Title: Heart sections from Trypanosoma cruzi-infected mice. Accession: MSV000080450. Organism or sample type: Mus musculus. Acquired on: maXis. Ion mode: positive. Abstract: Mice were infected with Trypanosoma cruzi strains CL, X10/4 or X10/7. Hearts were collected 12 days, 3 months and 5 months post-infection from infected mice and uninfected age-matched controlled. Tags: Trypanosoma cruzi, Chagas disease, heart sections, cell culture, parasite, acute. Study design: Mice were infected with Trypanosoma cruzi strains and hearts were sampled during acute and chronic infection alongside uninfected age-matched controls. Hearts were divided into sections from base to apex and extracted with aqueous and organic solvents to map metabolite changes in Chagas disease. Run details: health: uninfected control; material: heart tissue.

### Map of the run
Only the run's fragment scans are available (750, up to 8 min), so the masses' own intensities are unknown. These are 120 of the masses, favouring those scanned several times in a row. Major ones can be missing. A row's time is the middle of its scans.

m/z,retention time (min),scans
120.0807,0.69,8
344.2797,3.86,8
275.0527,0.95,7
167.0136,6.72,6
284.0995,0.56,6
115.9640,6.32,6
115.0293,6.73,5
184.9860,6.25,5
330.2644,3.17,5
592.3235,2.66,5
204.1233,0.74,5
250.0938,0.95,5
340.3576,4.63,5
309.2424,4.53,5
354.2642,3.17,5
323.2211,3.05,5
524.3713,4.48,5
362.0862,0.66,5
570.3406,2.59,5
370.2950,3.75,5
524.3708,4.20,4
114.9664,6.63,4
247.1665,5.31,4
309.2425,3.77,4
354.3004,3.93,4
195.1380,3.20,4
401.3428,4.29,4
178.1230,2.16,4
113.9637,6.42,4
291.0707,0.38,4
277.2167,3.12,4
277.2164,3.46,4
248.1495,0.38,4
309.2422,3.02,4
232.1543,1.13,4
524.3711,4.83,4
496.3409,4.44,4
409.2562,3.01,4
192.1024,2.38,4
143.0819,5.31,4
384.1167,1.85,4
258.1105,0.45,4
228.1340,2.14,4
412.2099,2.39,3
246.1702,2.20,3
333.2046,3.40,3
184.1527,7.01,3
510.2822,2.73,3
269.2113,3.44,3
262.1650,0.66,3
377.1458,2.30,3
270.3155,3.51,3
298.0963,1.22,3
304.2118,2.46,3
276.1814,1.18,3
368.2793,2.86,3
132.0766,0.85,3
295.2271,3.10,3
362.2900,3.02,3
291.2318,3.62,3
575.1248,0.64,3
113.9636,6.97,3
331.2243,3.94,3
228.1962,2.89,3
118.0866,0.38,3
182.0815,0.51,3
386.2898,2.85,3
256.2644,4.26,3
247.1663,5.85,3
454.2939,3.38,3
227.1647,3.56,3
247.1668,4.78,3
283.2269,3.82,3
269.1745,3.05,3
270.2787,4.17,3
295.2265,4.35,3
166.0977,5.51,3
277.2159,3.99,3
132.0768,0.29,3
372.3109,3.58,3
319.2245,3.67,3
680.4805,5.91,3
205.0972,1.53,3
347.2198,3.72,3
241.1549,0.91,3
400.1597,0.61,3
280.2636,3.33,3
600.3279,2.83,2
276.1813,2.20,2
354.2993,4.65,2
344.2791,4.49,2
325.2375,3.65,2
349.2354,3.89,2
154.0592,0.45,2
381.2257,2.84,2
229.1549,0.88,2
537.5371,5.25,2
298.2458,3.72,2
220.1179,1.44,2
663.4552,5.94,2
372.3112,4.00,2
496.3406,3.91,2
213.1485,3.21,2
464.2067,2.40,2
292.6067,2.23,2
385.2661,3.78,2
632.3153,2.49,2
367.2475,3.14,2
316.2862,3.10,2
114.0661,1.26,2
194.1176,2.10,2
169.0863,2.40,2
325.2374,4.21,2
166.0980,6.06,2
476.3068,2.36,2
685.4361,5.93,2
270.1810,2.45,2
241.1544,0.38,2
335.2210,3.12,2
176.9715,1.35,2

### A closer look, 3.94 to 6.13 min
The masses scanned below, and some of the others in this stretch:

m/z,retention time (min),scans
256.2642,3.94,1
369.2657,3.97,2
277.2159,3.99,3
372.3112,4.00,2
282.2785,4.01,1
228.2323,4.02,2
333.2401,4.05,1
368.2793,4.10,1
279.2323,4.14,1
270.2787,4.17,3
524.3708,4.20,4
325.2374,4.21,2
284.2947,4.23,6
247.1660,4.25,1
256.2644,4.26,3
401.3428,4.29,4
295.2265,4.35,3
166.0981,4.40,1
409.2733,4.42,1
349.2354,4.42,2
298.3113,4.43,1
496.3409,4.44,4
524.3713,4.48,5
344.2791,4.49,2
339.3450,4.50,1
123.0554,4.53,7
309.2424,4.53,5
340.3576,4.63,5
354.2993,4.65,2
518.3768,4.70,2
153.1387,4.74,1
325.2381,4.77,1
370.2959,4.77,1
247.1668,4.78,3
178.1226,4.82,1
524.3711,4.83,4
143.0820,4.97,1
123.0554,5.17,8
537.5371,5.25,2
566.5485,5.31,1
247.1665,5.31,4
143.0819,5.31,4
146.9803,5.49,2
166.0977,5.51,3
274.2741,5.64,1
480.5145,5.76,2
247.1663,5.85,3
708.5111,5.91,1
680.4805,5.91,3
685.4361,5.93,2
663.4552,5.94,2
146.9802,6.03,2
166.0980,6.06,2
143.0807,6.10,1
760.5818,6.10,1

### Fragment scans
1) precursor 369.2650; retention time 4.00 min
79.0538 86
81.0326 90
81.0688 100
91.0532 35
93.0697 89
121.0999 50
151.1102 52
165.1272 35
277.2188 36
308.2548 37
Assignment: Ion formula probably C21H37O5+. This scan alone may not settle the call.
Annotated peaks:
  79.0538: C6H7+
  81.0326: C5H5O+
  81.0688: C6H9+
  91.0532: C7H7+
  93.0697: C7H9+
  121.0999: C9H13+
  151.1102: C10H15O+
  165.1272: C11H17O+

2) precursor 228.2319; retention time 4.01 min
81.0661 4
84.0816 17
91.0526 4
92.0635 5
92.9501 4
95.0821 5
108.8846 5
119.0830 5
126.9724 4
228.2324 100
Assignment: Ion formula probably C14H30NO+.

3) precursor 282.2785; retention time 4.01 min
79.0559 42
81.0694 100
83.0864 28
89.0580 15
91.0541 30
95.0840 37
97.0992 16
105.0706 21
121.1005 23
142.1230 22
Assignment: The ion is C18H36NO+.
Annotated peaks:
  81.0694: C6H9+
  83.0864: C6H11+
  91.0541: C7H7+
  95.0840: C7H11+
  105.0706: C8H9+
  121.1005: C9H13+
  142.1230: C8H16NO+

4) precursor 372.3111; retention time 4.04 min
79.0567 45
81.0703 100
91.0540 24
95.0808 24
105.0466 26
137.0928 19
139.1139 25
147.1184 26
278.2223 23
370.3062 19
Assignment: Ion formula probably C21H42NO4+. Much of the strong signal is not assigned to this ion.

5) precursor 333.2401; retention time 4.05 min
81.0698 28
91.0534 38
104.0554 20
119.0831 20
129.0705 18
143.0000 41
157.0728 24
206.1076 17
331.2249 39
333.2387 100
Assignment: The ion is C19H34NaO3+. This ion alone may not settle the call.

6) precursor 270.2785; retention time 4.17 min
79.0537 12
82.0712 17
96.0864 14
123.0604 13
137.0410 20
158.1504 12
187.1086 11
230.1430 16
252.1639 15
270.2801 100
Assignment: Ion formula probably C17H36NO+. This scan alone may not settle the call. Much of the strong signal is not assigned to this ion.

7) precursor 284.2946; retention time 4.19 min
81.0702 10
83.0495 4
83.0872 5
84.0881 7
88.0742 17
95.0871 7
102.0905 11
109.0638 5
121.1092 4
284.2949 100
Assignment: Ion formula probably C18H38NO+.

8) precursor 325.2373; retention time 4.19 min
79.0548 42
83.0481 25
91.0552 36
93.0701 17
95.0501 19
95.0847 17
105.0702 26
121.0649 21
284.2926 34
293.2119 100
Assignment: Ion C19H33O4+, likely [M+H]+ of C19H32O4; structure open.
Annotated peaks:
  79.0548: C6H7+
  83.0481: C5H7O+
  91.0552: C7H7+
  93.0701: C7H9+
  95.0501: C6H7O+
  95.0847: C7H11+
  105.0702: C8H9+
  121.0649: C8H9O+
  293.2119: C18H29O3+

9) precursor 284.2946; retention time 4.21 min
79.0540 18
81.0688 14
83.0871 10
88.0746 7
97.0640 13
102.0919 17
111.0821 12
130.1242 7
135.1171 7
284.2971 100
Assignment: Ion formula probably C18H38NO+.

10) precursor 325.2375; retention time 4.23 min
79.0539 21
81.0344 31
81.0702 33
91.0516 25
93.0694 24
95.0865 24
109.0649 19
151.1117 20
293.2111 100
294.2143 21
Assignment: Ion formula probably C19H33O4+.
Annotated peaks:
  79.0539: C6H7+
  81.0344: C5H5O+
  81.0702: C6H9+
  93.0694: C7H9+
  95.0865: C7H11+
  109.0649: C7H9O+
  151.1117: C10H15O+
  293.2111: C18H29O3+

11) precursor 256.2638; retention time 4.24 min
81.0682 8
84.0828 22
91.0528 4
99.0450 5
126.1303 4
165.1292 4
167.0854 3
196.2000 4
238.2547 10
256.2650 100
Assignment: The ion is C16H34NO+. This scan alone may not settle the call.

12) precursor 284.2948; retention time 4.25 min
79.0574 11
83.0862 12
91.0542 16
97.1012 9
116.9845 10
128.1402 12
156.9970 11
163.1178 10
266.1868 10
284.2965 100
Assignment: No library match. No confident formula. Small ions: 97.1012 C7H13+, 83.0862 C6H11+.

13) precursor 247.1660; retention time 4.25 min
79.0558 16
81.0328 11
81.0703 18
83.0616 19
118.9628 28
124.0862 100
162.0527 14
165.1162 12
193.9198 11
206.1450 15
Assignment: The ion is C12H19N6+. This scan alone may not settle the call.
Annotated peaks:
  81.0703: C6H9+
  83.0616: C4H7N2+
  124.0862: C6H10N3+

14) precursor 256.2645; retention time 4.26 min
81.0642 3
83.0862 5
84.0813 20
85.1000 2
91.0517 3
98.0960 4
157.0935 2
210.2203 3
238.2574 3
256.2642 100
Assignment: Ion formula probably C16H34NO+.
Annotated peaks:
  83.0862: C6H11+
  84.0813: C5H10N+
  85.1000: C6H13+
  98.0960: C6H12N+
  210.2203: C14H28N+
  256.2642: precursor

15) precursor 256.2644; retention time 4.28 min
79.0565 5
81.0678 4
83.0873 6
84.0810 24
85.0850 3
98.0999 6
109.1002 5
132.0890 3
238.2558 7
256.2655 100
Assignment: The ion is C16H34NO+. This scan alone may not settle the call.

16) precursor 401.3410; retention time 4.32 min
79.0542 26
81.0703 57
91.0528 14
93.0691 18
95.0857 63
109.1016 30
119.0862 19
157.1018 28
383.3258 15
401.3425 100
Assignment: Ion C27H45O2+, likely [M+H]+ of C27H44O2; structure open. Likely class: Steroids and steroid derivatives.
Annotated peaks:
  79.0542: C6H7+
  81.0703: C6H9+
  91.0528: C7H7+
  93.0691: C7H9+
  95.0857: C7H11+
  109.1016: C8H13+
  119.0862: C9H11+
  157.1018: C12H13+
  401.3425: precursor
Structure candidates for C27H44O2 [M+H]+, most likely first:
  alfacalcidol, C=C1C(=CC=C2CCCC3(C)C2CCC3C(C)CCCC(C)C)CC(O)CC1O (0.40)
  7-Oxocholesterol, CC(C)CCCC(C)C1CCC2C3C(=O)C=C4CC(O)CCC4(C)C3CCC12C (0.13)
  CCCCCCCCC1CCC2C3C(=O)C=C4CC(O)CCC4(C)C3CCC12C (0.05)
  CC(C)CCCC(C)C1CCC2C3CCC4CC(=O)C=C(O)C4(C)C3CCC12C (0.05)
  none of these (0.37)

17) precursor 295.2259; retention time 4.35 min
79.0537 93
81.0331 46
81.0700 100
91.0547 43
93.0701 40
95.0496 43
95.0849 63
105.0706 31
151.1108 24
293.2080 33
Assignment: The ion is C18H31O3+. This scan alone may not settle the call.
Annotated peaks:
  79.0537: C6H7+
  81.0331: C5H5O+
  81.0700: C6H9+
  91.0547: C7H7+
  93.0701: C7H9+
  95.0496: C6H7O+
  95.0849: C7H11+
  105.0706: C8H9+
  151.1108: C10H15O+

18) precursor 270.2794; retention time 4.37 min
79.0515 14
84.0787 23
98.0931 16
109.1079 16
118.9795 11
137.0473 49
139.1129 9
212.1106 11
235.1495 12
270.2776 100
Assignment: Ion formula probably C17H36NO+. This scan alone may not settle the call. Much of the strong signal is not assigned to this ion.

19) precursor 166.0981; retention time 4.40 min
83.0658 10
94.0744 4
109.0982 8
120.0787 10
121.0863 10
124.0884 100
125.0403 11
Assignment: Ion formula probably C8H12N3O+. This scan alone may not settle the call.

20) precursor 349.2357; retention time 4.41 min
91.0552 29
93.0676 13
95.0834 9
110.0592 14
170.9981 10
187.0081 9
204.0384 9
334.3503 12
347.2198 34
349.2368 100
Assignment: Ion formula probably C19H34NaO4+. This ion alone may not settle the call.

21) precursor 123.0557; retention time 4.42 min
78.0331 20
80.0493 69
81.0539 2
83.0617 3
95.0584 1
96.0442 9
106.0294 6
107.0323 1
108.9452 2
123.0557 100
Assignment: Likely Nicotinamide, NC(=O)c1cccnc1 (C6H6N2O, [M+H]+). Likely class: Pyridines and derivatives.
Annotated peaks:
  78.0331: C5H4N+
  80.0493: C5H6N+
  96.0442: C5H6NO+
  106.0294: C6H4NO+
  123.0557: precursor
Structure candidates for C6H6N2O [M+H]+, most likely first:
  Nicotinamide, NC(=O)c1cccnc1 (0.89)
  none of these (0.11)

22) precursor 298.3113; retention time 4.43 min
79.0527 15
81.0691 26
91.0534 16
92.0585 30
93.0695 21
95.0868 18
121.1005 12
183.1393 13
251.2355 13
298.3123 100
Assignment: The ion is C19H40NO+. This scan alone may not settle the call.

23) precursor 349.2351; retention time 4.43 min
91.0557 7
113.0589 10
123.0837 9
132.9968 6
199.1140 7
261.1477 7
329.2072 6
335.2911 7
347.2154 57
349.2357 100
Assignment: Ion formula probably C19H34NaO4+. This ion alone may not settle the call.

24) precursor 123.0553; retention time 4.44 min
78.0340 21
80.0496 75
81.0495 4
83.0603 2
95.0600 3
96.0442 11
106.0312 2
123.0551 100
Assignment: Likely Nicotinamide, NC(=O)c1cccnc1 (C6H6N2O, [M+H]+).
Annotated peaks:
  78.0340: C5H4N+
  80.0496: C5H6N+
  95.0600: C5H7N2+
  96.0442: C5H6NO+
  123.0551: precursor
Structure candidates for C6H6N2O [M+H]+, most likely first:
  Nicotinamide, NC(=O)c1cccnc1 (0.90)
  none of these (0.10)

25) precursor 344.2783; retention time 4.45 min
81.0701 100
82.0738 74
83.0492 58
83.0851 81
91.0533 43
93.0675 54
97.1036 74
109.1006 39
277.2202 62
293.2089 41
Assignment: The ion is C19H38NO4+. Much of the strong signal is not assigned to this ion.

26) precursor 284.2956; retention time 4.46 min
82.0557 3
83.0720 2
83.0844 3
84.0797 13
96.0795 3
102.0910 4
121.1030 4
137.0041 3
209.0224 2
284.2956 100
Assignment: Ion formula probably C18H38NO+.
Annotated peaks:
  83.0844: C6H11+
  84.0797: C5H10N+
  96.0795: C6H10N+
  102.0910: C5H12NO+
  284.2956: precursor
Structure candidates for C18H37NO [M+H]+, most likely first:
  1-(6,10-dimethylundecan-2-yl)piperidin-3-ol, CC(C)CCCC(C)CCCC(C)N1CCCC(O)C1 (0.08)
  1-(6,10-dimethylundecan-2-yl)piperidin-4-ol, CC(C)CCCC(C)CCCC(C)N1CCC(O)CC1 (0.04)
  none of these (0.88)

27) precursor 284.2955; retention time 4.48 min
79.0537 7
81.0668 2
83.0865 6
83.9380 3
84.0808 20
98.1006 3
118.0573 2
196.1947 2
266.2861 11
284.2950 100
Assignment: Ion C18H38NO+, likely [M+H]+ of C18H37NO; structure open.
Annotated peaks:
  79.0537: C6H7+
  83.0865: C6H11+
  84.0808: C5H10N+
  266.2861: C18H36N+
  284.2950: precursor

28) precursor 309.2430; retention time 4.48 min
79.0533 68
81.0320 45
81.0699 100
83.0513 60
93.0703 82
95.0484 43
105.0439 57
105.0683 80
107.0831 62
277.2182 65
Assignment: Ion formula probably C19H33O3+.
Annotated peaks:
  79.0533: C6H7+
  81.0320: C5H5O+
  81.0699: C6H9+
  93.0703: C7H9+
  95.0484: C6H7O+
  105.0683: C8H9+
  277.2182: C18H29O2+

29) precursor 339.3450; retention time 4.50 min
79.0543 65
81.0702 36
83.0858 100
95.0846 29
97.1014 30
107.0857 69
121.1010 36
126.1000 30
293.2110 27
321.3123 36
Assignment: Ion formula probably C22H44NO+. The selected precursor is its M+1 isotope peak.

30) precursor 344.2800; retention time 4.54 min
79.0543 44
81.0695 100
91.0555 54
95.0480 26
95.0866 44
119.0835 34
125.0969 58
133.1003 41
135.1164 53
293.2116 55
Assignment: Ion formula probably C19H38NO4+.
Annotated peaks:
  79.0543: C6H7+
  81.0695: C6H9+
  91.0555: C7H7+
  95.0480: C6H7O+
  95.0866: C7H11+
  125.0969: C8H13O+
  133.1003: C10H13+
  135.1164: C10H15+

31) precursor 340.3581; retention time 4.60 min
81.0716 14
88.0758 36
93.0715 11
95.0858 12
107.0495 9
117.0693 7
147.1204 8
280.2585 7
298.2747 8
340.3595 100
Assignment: Ion formula probably C22H46NO+. This scan alone may not settle the call.

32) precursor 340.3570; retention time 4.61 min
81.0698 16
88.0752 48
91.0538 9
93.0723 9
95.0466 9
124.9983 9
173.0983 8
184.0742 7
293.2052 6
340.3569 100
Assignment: Ion formula probably C22H46NO+. This scan alone may not settle the call.

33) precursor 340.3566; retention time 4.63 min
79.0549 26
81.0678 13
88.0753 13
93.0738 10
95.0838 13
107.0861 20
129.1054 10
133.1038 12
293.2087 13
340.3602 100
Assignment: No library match. No confident formula. Small ions: 107.0861 C8H11+, 88.0753 C4H10NO+, 79.0549 C6H7+.

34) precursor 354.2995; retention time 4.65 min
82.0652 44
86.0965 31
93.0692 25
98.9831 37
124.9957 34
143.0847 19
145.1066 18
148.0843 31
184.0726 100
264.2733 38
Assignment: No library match. No confident formula. Small ions: 86.0965 C5H12N+, 82.0652 C5H8N+.

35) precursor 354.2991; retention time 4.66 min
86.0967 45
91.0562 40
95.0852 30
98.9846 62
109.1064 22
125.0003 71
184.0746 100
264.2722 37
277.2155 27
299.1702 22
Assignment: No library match. No confident formula. Small ions: 86.0967 C5H12N+.

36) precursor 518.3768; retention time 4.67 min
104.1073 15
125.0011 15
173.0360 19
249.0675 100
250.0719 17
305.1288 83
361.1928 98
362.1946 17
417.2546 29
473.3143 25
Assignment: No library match. No confident formula. Small ions: 104.1073 C5H14NO+. Often a marker: 104.1073 (choline); isomers are possible.

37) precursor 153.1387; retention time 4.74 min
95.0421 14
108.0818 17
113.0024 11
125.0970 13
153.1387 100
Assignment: Ion formula probably C9H17N2+.

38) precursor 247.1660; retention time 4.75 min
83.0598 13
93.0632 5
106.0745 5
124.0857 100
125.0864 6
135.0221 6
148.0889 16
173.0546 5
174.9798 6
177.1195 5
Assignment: Ion formula probably C12H19N6+.
Annotated peaks:
  83.0598: C4H7N2+
  124.0857: C6H10N3+

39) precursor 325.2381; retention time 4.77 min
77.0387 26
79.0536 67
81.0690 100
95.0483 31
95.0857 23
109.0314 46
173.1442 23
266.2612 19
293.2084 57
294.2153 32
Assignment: Ion formula probably C19H33O4+. The call may need more than this one scan.
Annotated peaks:
  77.0387: C6H5+
  79.0536: C6H7+
  81.0690: C6H9+
  95.0483: C6H7O+
  95.0857: C7H11+
  293.2084: C18H29O3+

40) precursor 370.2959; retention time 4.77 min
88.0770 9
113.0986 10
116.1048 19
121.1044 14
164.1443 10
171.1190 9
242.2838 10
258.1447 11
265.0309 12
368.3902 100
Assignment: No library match. No confident formula. Small ions: 164.1443 C11H18N+, 88.0770 C4H10NO+.

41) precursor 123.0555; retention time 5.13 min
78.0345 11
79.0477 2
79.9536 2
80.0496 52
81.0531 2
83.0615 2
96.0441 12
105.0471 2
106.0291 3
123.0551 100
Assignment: Likely Nicotinamide, NC(=O)c1cccnc1 (C6H6N2O, [M+H]+). Likely class: Pyridines and derivatives.
Annotated peaks:
  78.0345: C5H4N+
  80.0496: C5H6N+
  96.0441: C5H6NO+
  106.0291: C6H4NO+
  123.0551: precursor
Structure candidates for C6H6N2O [M+H]+, most likely first:
  Nicotinamide, NC(=O)c1cccnc1 (0.89)
  none of these (0.11)

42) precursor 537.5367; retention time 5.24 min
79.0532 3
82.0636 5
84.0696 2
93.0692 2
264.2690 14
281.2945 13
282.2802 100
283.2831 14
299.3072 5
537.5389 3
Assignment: Ion formula probably C34H69N2O2+.
Annotated peaks:
  82.0636: C5H8N+
  264.2690: C18H34N+
  281.2945: C18H37N2+
  282.2802: C18H36NO+
  299.3072: C18H39N2O+
  537.5389: precursor
Structure candidates for C34H68N2O2 [M+H]+, most likely first:
  N-[2-(hexadecanoylamino)ethyl]hexadecanamide, CCCCCCCCCCCCCCCC(=O)NCCNC(=O)CCCCCCCCCCCCCCC (0.33)
  N-(2-aminoethyl)-N-hexadecanoylhexadecanamide, CCCCCCCCCCCCCCCC(=O)N(CCN)C(=O)CCCCCCCCCCCCCCC (0.04)
  none of these (0.63)

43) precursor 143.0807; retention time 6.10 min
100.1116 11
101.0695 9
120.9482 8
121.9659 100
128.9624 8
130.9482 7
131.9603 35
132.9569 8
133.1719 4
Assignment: Reads as inorganic or metal-containing ion.

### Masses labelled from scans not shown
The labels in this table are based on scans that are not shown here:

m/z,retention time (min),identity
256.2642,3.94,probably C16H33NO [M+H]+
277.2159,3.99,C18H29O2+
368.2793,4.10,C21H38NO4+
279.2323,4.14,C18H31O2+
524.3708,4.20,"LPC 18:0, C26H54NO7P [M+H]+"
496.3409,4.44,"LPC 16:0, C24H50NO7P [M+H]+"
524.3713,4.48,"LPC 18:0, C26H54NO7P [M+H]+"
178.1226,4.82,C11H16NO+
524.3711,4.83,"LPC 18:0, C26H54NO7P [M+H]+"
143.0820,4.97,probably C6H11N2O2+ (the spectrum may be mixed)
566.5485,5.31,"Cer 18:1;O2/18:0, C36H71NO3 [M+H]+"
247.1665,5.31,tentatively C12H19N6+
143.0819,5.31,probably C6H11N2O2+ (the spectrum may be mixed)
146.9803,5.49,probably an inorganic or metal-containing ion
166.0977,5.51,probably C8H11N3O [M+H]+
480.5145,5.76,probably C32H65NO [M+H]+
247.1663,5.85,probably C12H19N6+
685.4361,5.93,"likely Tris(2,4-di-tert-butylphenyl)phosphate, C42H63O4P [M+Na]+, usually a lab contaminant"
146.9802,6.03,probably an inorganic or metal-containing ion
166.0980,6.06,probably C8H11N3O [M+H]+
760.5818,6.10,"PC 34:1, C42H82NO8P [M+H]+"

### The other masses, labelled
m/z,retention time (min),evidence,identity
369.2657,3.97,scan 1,tentatively C21H37O5+
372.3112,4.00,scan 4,tentatively C21H42NO4+ (the spectrum may be mixed)
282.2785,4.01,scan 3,C18H36NO+
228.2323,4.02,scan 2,tentatively C14H30NO+
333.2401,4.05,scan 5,probably C19H34NaO3+
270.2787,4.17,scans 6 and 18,tentatively C17H36NO+ (the spectrum may be mixed)
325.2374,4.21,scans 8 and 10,probably C19H32O4 [M+H]+
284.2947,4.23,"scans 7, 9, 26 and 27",probably C18H37NO [M+H]+
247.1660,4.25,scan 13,probably C12H19N6+
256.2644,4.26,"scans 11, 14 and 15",probably C16H34NO+
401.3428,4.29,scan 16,probably C27H44O2 [M+H]+
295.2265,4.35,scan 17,probably C18H31O3+
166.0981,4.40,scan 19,tentatively C8H12N3O+
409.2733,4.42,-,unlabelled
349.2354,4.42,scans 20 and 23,tentatively C19H34NaO4+
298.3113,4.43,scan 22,probably C19H40NO+
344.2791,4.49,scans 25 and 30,probably C19H38NO4+ (the spectrum may be mixed)
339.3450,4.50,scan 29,perhaps an isotope peak of C22H44NO+
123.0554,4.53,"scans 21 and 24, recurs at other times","likely Nicotinamide, C6H6N2O [M+H]+ (perhaps background, or a peak's tail)"
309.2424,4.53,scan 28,tentatively C19H33O3+
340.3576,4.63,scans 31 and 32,tentatively C22H46NO+
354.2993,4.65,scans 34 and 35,unlabelled
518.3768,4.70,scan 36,unlabelled
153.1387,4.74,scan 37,tentatively C9H17N2+
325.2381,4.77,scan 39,tentatively C19H33O4+
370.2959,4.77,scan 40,unlabelled
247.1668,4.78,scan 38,tentatively C12H19N6+
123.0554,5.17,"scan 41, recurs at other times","likely Nicotinamide, C6H6N2O [M+H]+ (perhaps background, or a peak's tail)"
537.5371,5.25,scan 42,tentatively C34H69N2O2+
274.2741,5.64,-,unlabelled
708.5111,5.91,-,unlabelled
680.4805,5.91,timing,"probably [M+NH4]+ of the molecule that gives 685.4361 (likely Tris(2,4-di-tert-butylphenyl)phosphate), usually a lab contaminant"
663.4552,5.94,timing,"probably [M+H]+ of the molecule that gives 685.4361 (likely Tris(2,4-di-tert-butylphenyl)phosphate), usually a lab contaminant"
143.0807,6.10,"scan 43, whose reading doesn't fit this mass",unlabelled

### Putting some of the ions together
- At 5.93 min, 3 masses probably come from one molecule, likely Tris(2,4-di-tert-butylphenyl)phosphate (C42H63O4P), usually a lab contaminant: 685.4361 [M+Na]+, 663.4552 [M+H]+ and 680.4805 [M+NH4]+.